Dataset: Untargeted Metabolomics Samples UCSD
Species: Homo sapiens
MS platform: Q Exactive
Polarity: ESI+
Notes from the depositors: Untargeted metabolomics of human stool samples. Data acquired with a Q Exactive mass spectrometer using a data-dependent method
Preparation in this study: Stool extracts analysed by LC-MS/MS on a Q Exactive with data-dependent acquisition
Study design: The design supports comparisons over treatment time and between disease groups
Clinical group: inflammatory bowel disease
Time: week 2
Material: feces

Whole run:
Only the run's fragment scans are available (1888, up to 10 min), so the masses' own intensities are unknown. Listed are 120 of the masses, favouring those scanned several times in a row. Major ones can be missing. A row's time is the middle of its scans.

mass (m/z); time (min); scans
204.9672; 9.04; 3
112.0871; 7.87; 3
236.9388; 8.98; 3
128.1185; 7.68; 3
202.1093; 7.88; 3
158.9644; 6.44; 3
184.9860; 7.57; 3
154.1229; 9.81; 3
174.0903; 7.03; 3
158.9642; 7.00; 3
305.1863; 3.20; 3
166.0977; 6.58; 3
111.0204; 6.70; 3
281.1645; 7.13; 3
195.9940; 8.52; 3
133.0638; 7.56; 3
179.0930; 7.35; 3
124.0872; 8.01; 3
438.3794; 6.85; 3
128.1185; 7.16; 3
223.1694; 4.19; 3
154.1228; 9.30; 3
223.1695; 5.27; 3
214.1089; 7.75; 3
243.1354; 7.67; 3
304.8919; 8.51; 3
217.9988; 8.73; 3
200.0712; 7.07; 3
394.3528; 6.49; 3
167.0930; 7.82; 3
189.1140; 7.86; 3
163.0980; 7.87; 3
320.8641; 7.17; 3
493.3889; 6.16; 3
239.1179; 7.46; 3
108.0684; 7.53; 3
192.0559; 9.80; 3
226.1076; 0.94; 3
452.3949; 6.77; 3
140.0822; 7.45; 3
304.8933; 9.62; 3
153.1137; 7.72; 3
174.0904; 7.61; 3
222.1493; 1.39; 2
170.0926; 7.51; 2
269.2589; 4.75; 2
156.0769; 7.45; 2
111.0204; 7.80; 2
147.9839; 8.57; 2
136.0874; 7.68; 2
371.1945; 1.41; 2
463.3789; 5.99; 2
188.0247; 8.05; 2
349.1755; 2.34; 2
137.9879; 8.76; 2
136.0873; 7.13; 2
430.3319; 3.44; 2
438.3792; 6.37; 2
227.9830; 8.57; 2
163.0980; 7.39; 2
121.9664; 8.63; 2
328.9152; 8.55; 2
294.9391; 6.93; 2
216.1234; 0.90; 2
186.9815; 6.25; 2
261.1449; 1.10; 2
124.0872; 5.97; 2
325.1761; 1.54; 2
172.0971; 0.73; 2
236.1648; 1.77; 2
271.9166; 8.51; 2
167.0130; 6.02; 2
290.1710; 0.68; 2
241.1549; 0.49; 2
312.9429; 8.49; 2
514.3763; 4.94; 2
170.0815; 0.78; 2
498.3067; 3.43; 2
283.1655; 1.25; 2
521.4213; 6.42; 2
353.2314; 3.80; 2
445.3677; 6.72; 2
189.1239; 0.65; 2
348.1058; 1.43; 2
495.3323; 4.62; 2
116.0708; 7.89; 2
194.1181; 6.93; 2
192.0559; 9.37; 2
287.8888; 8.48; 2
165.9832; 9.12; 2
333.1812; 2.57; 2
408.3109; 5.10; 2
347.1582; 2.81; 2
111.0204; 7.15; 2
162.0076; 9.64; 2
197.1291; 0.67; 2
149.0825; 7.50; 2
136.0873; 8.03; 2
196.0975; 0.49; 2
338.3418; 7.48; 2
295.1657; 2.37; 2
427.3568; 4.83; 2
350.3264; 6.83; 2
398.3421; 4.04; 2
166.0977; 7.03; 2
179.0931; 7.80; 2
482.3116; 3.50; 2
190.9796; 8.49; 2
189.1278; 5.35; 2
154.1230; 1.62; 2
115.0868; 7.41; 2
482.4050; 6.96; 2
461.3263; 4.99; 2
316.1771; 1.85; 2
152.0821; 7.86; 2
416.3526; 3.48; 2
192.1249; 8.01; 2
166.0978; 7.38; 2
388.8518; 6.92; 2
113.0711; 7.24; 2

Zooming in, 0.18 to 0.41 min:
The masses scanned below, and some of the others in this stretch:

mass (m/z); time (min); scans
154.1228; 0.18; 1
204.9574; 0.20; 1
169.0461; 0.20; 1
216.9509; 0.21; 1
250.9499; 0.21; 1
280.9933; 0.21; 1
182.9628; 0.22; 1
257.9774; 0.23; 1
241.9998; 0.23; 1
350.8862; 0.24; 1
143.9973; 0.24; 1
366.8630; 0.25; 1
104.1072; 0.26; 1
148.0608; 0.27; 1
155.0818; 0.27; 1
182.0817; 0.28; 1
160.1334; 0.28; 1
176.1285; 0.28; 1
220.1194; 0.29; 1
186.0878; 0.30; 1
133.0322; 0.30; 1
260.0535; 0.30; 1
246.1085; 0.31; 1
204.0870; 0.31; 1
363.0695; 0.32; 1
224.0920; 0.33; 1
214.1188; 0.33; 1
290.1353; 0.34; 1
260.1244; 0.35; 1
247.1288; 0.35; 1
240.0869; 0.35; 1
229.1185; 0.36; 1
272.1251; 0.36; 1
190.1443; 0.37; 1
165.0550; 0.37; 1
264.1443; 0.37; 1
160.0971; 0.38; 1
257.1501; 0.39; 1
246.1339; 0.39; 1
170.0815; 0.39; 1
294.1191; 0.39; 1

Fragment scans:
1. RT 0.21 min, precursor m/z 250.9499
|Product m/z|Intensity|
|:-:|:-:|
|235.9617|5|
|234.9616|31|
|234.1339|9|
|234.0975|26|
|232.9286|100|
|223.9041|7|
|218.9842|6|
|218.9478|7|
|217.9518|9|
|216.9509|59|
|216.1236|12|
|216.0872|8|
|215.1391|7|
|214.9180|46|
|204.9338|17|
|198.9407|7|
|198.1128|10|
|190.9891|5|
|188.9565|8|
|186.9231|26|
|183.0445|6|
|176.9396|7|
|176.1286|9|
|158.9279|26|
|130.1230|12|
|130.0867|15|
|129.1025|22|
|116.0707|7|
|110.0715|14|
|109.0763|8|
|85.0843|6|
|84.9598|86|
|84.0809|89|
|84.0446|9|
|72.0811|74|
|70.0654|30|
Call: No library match. No confident formula.

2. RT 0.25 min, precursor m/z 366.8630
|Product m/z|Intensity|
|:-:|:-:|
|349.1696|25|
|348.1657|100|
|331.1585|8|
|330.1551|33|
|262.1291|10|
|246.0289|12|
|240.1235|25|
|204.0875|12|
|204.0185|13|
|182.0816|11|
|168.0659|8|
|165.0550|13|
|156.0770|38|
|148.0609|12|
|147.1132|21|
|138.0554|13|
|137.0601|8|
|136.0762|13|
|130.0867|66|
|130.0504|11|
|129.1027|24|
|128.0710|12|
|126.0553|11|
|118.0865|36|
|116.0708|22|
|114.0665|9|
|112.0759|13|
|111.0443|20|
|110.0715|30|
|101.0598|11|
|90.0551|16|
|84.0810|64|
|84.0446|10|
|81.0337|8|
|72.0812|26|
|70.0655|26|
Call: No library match. No confident formula. Fragments with one fitting formula: 156.0770 C6H10N3O2+, 130.0867 C6H12NO2+, 118.0865 C5H12NO2+, 110.0715 C5H8N3+, 84.0810 C5H10N+. Possible markers: 110.0715 (histidine immonium), 84.0810 (lysine or pipecolate immonium).

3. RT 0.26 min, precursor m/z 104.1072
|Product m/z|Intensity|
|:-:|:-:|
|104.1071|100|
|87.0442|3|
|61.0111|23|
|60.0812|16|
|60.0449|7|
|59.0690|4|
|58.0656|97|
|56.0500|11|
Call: Likely Choline, C[N+](C)(C)CCO (C5H14NO, [M]+). Confidence 0.89. Class: Organonitrogen compounds.
Candidates for C5H14NO [M]+, with the chance of each: Choline, C[N+](C)(C)CCO 89%; something else 11%

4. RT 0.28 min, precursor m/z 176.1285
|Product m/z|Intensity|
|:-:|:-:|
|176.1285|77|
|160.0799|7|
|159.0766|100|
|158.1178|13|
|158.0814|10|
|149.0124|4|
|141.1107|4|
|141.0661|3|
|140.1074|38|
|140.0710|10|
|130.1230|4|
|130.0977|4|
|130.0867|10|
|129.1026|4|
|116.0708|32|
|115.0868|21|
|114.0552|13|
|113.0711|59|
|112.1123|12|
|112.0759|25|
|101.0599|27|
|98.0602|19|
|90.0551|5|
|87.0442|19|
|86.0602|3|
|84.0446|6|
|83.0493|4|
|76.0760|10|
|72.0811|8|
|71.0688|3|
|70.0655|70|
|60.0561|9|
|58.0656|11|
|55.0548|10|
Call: Likely formula C8H17NO3 ([M+H]+, ion C8H18NO3+). Confidence 0.99.
Candidates for C8H17NO3 [M+H]+, with the chance of each: 5-(2-hydroxypropylamino)pentanoic acid, CC(O)CNCCCCC(=O)O 24%; 5-(3-hydroxypropylamino)pentanoic acid, O=C(O)CCCCNCCCO 4%; something else 72%

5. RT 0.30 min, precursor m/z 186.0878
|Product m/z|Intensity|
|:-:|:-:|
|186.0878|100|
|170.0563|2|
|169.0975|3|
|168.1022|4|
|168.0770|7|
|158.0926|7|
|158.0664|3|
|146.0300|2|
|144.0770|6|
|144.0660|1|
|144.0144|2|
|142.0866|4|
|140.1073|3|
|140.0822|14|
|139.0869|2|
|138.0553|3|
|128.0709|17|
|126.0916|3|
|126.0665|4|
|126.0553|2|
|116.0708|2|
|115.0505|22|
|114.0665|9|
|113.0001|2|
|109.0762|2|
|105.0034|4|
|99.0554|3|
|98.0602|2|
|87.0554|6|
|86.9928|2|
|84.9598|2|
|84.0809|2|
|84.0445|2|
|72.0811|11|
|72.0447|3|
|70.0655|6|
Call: Best ion formula, uncertain: C7H12N3O3+. Confidence 0.59.

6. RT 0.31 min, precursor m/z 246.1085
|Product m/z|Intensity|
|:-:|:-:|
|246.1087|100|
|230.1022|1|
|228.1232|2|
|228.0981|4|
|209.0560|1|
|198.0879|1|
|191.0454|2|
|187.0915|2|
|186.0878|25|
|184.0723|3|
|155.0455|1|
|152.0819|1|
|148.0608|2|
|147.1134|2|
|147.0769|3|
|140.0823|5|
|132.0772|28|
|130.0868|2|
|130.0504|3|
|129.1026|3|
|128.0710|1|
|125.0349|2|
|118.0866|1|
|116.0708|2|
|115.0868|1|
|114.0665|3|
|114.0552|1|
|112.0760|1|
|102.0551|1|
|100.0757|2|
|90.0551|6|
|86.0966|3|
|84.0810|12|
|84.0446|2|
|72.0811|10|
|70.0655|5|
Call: Ion formula C9H16N3O5+; adduct and structure open. Confidence 0.97.

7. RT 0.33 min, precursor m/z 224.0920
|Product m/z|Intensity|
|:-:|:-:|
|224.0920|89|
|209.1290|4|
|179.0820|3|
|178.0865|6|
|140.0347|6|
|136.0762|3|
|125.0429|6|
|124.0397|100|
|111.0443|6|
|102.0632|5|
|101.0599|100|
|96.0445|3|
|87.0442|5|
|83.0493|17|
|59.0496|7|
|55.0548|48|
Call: Likely formula C11H14NO4 ([M]+, ion C11H14NO4+). Confidence 0.80.
Candidates for C11H14NO4 [M]+, with the chance of each: O=C(O)CCCC[n+]1cccc(C(=O)O)c1 (in silico) 16%; something else 84%

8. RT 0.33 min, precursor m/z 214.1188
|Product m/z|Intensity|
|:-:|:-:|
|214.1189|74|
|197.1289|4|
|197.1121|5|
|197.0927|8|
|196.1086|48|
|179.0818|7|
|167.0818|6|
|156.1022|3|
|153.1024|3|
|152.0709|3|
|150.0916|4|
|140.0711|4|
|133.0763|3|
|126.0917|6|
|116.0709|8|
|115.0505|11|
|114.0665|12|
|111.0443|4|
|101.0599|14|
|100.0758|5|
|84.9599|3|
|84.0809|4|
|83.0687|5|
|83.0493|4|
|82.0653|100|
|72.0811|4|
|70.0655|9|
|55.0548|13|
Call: Ion formula C9H16N3O3+; adduct and structure open. Confidence 0.99.

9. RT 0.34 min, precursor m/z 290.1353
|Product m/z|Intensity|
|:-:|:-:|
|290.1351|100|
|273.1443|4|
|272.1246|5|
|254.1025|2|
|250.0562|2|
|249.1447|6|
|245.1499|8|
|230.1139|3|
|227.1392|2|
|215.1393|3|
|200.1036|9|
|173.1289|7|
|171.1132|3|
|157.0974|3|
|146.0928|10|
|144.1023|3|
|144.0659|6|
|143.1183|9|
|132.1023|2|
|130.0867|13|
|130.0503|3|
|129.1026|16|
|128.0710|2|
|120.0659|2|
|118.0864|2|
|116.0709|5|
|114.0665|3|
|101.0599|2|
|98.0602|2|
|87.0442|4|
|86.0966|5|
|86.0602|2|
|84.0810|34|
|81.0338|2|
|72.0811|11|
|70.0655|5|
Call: Best ion formula, uncertain: C11H20N3O6+. Confidence 0.63.

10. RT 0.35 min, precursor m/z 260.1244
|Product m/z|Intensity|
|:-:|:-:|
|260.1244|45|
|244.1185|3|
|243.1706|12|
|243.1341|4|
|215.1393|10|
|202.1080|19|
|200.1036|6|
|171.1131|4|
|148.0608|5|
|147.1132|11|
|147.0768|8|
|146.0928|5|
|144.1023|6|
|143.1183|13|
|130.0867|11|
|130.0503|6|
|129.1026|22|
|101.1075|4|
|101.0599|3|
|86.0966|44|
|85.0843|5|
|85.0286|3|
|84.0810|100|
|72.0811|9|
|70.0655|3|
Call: Likely formula C10H17N3O5 ([M+H]+, ion C10H18N3O5+). Confidence 0.91.

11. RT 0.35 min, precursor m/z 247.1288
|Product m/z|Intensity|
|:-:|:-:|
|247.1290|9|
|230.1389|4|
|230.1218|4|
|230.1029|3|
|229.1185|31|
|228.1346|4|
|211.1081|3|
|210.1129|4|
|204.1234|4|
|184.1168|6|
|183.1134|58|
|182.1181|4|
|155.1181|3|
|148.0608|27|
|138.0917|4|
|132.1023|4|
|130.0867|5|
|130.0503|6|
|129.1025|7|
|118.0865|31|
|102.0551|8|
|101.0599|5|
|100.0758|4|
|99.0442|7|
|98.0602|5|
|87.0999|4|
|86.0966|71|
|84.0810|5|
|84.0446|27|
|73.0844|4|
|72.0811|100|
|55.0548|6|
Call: Likely formula C10H18N2O5 ([M+H]+, ion C10H19N2O5+). Confidence 0.99.
Candidates for C10H18N2O5 [M+H]+, with the chance of each: H-glu-val-oh, CC(C)C(NC(=O)C(N)CCC(=O)O)C(=O)O 49%; gamma-glutamylvaline, CC(C)C(NC(=O)CCC(N)C(=O)O)C(=O)O 9%; something else 42%

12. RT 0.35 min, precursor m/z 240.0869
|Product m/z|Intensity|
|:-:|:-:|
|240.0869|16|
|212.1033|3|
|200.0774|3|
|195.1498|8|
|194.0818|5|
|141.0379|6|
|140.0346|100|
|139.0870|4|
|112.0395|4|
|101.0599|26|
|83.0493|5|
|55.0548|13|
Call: Likely formula C11H13NO5 ([M+H]+, ion C11H14NO5+). Confidence 0.96. Class: Pyridines and derivatives.

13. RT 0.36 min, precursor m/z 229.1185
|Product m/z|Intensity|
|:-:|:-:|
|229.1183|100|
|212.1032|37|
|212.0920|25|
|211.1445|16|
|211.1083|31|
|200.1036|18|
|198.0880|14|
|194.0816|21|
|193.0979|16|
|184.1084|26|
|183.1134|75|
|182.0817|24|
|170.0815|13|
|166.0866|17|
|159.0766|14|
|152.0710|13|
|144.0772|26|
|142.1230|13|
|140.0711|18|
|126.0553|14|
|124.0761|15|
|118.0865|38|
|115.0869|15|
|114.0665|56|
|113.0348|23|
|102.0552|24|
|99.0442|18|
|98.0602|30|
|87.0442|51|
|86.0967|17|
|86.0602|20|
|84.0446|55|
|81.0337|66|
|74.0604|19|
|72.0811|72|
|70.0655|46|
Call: Best ion formula, uncertain: C10H17N2O4+. Confidence 0.77.

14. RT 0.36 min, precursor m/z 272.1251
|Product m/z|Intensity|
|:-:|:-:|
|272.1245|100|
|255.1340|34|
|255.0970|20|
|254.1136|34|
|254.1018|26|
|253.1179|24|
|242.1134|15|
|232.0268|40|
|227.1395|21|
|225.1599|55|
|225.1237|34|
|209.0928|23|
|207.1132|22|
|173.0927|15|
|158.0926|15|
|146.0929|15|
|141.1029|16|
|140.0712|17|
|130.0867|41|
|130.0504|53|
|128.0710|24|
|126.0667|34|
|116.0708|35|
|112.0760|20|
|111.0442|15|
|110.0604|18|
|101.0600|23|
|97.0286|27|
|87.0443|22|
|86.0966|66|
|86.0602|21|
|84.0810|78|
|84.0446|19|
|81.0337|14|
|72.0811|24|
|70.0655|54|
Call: Best ion formula, uncertain: C11H18N3O5+. Confidence 0.76.

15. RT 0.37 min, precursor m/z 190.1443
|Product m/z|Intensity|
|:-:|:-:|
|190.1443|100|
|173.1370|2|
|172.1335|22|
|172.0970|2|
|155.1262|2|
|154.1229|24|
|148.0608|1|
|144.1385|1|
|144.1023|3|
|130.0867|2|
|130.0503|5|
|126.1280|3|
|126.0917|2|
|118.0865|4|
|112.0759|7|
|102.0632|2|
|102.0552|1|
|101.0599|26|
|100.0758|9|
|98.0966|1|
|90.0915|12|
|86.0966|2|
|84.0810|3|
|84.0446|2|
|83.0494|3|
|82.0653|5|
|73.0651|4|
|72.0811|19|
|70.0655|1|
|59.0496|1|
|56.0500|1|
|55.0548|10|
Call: Likely formula C9H19NO3 ([M+H]+, ion C9H20NO3+). Confidence 0.99.
Candidates for C9H19NO3 [M+H]+, with the chance of each: CC(O)C(C)NCCCCC(=O)O (in silico) 8%; 5-(4-hydroxybutylamino)pentanoic acid, O=C(O)CCCCNCCCCO 7%; something else 85%

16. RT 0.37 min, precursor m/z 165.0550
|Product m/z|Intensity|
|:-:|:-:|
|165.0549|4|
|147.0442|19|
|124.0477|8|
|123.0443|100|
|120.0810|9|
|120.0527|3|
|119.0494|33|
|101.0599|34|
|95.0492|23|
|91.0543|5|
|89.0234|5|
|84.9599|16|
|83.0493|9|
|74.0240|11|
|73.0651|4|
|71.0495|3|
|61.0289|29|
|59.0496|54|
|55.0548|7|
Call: Ion formula C9H9O3+; adduct and structure open. Confidence 0.98.

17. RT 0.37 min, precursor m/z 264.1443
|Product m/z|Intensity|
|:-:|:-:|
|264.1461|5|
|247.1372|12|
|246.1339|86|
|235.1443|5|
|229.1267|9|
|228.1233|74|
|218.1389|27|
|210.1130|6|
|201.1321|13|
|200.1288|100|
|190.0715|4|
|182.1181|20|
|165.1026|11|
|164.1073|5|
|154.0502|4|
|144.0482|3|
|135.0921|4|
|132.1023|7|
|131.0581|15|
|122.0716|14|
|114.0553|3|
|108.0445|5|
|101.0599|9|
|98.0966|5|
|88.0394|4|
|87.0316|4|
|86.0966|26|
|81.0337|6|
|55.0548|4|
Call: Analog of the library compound (CC(C)CC(NC(C=O)C(O)C(O)C(O)CO)C(=O)O); mass difference -30.0106, -CH2O. Ion C11H22NO6+, neutral C11H21NO6. Treat the relationship as a lead only.

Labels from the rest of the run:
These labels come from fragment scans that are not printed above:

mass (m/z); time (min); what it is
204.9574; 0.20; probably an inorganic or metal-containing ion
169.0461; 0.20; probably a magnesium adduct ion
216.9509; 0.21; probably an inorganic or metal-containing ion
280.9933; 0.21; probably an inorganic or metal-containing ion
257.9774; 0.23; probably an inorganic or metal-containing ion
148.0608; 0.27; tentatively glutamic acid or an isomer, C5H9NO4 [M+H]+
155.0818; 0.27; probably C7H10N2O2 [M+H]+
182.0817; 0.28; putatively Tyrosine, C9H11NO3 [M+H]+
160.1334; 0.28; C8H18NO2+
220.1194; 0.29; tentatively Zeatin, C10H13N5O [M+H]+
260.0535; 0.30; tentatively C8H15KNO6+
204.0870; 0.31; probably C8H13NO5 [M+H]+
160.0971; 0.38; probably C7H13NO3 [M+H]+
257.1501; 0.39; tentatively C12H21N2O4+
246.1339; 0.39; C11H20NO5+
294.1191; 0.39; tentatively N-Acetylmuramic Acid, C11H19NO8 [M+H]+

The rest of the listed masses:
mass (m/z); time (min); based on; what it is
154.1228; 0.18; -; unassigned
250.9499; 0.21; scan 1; unassigned
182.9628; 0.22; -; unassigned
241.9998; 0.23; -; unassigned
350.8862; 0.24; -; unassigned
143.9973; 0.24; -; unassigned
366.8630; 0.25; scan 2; unassigned
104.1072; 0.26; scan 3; likely Choline, C5H14NO [M]+
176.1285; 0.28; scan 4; probably C8H17NO3 [M+H]+
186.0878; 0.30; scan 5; tentatively C7H12N3O3+
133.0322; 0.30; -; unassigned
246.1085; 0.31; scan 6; C9H16N3O5+
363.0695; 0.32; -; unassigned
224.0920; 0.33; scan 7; probably C11H14NO4 [M]+
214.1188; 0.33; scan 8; C9H16N3O3+
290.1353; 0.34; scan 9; tentatively C11H20N3O6+
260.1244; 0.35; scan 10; probably C10H17N3O5 [M+H]+
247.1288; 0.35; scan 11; probably C10H18N2O5 [M+H]+
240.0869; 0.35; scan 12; probably C11H13NO5 [M+H]+
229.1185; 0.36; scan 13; tentatively C10H17N2O4+
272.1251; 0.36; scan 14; tentatively C11H18N3O5+
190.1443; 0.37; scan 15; probably C9H19NO3 [M+H]+
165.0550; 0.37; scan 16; C9H9O3+
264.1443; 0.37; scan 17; C11H22NO6+
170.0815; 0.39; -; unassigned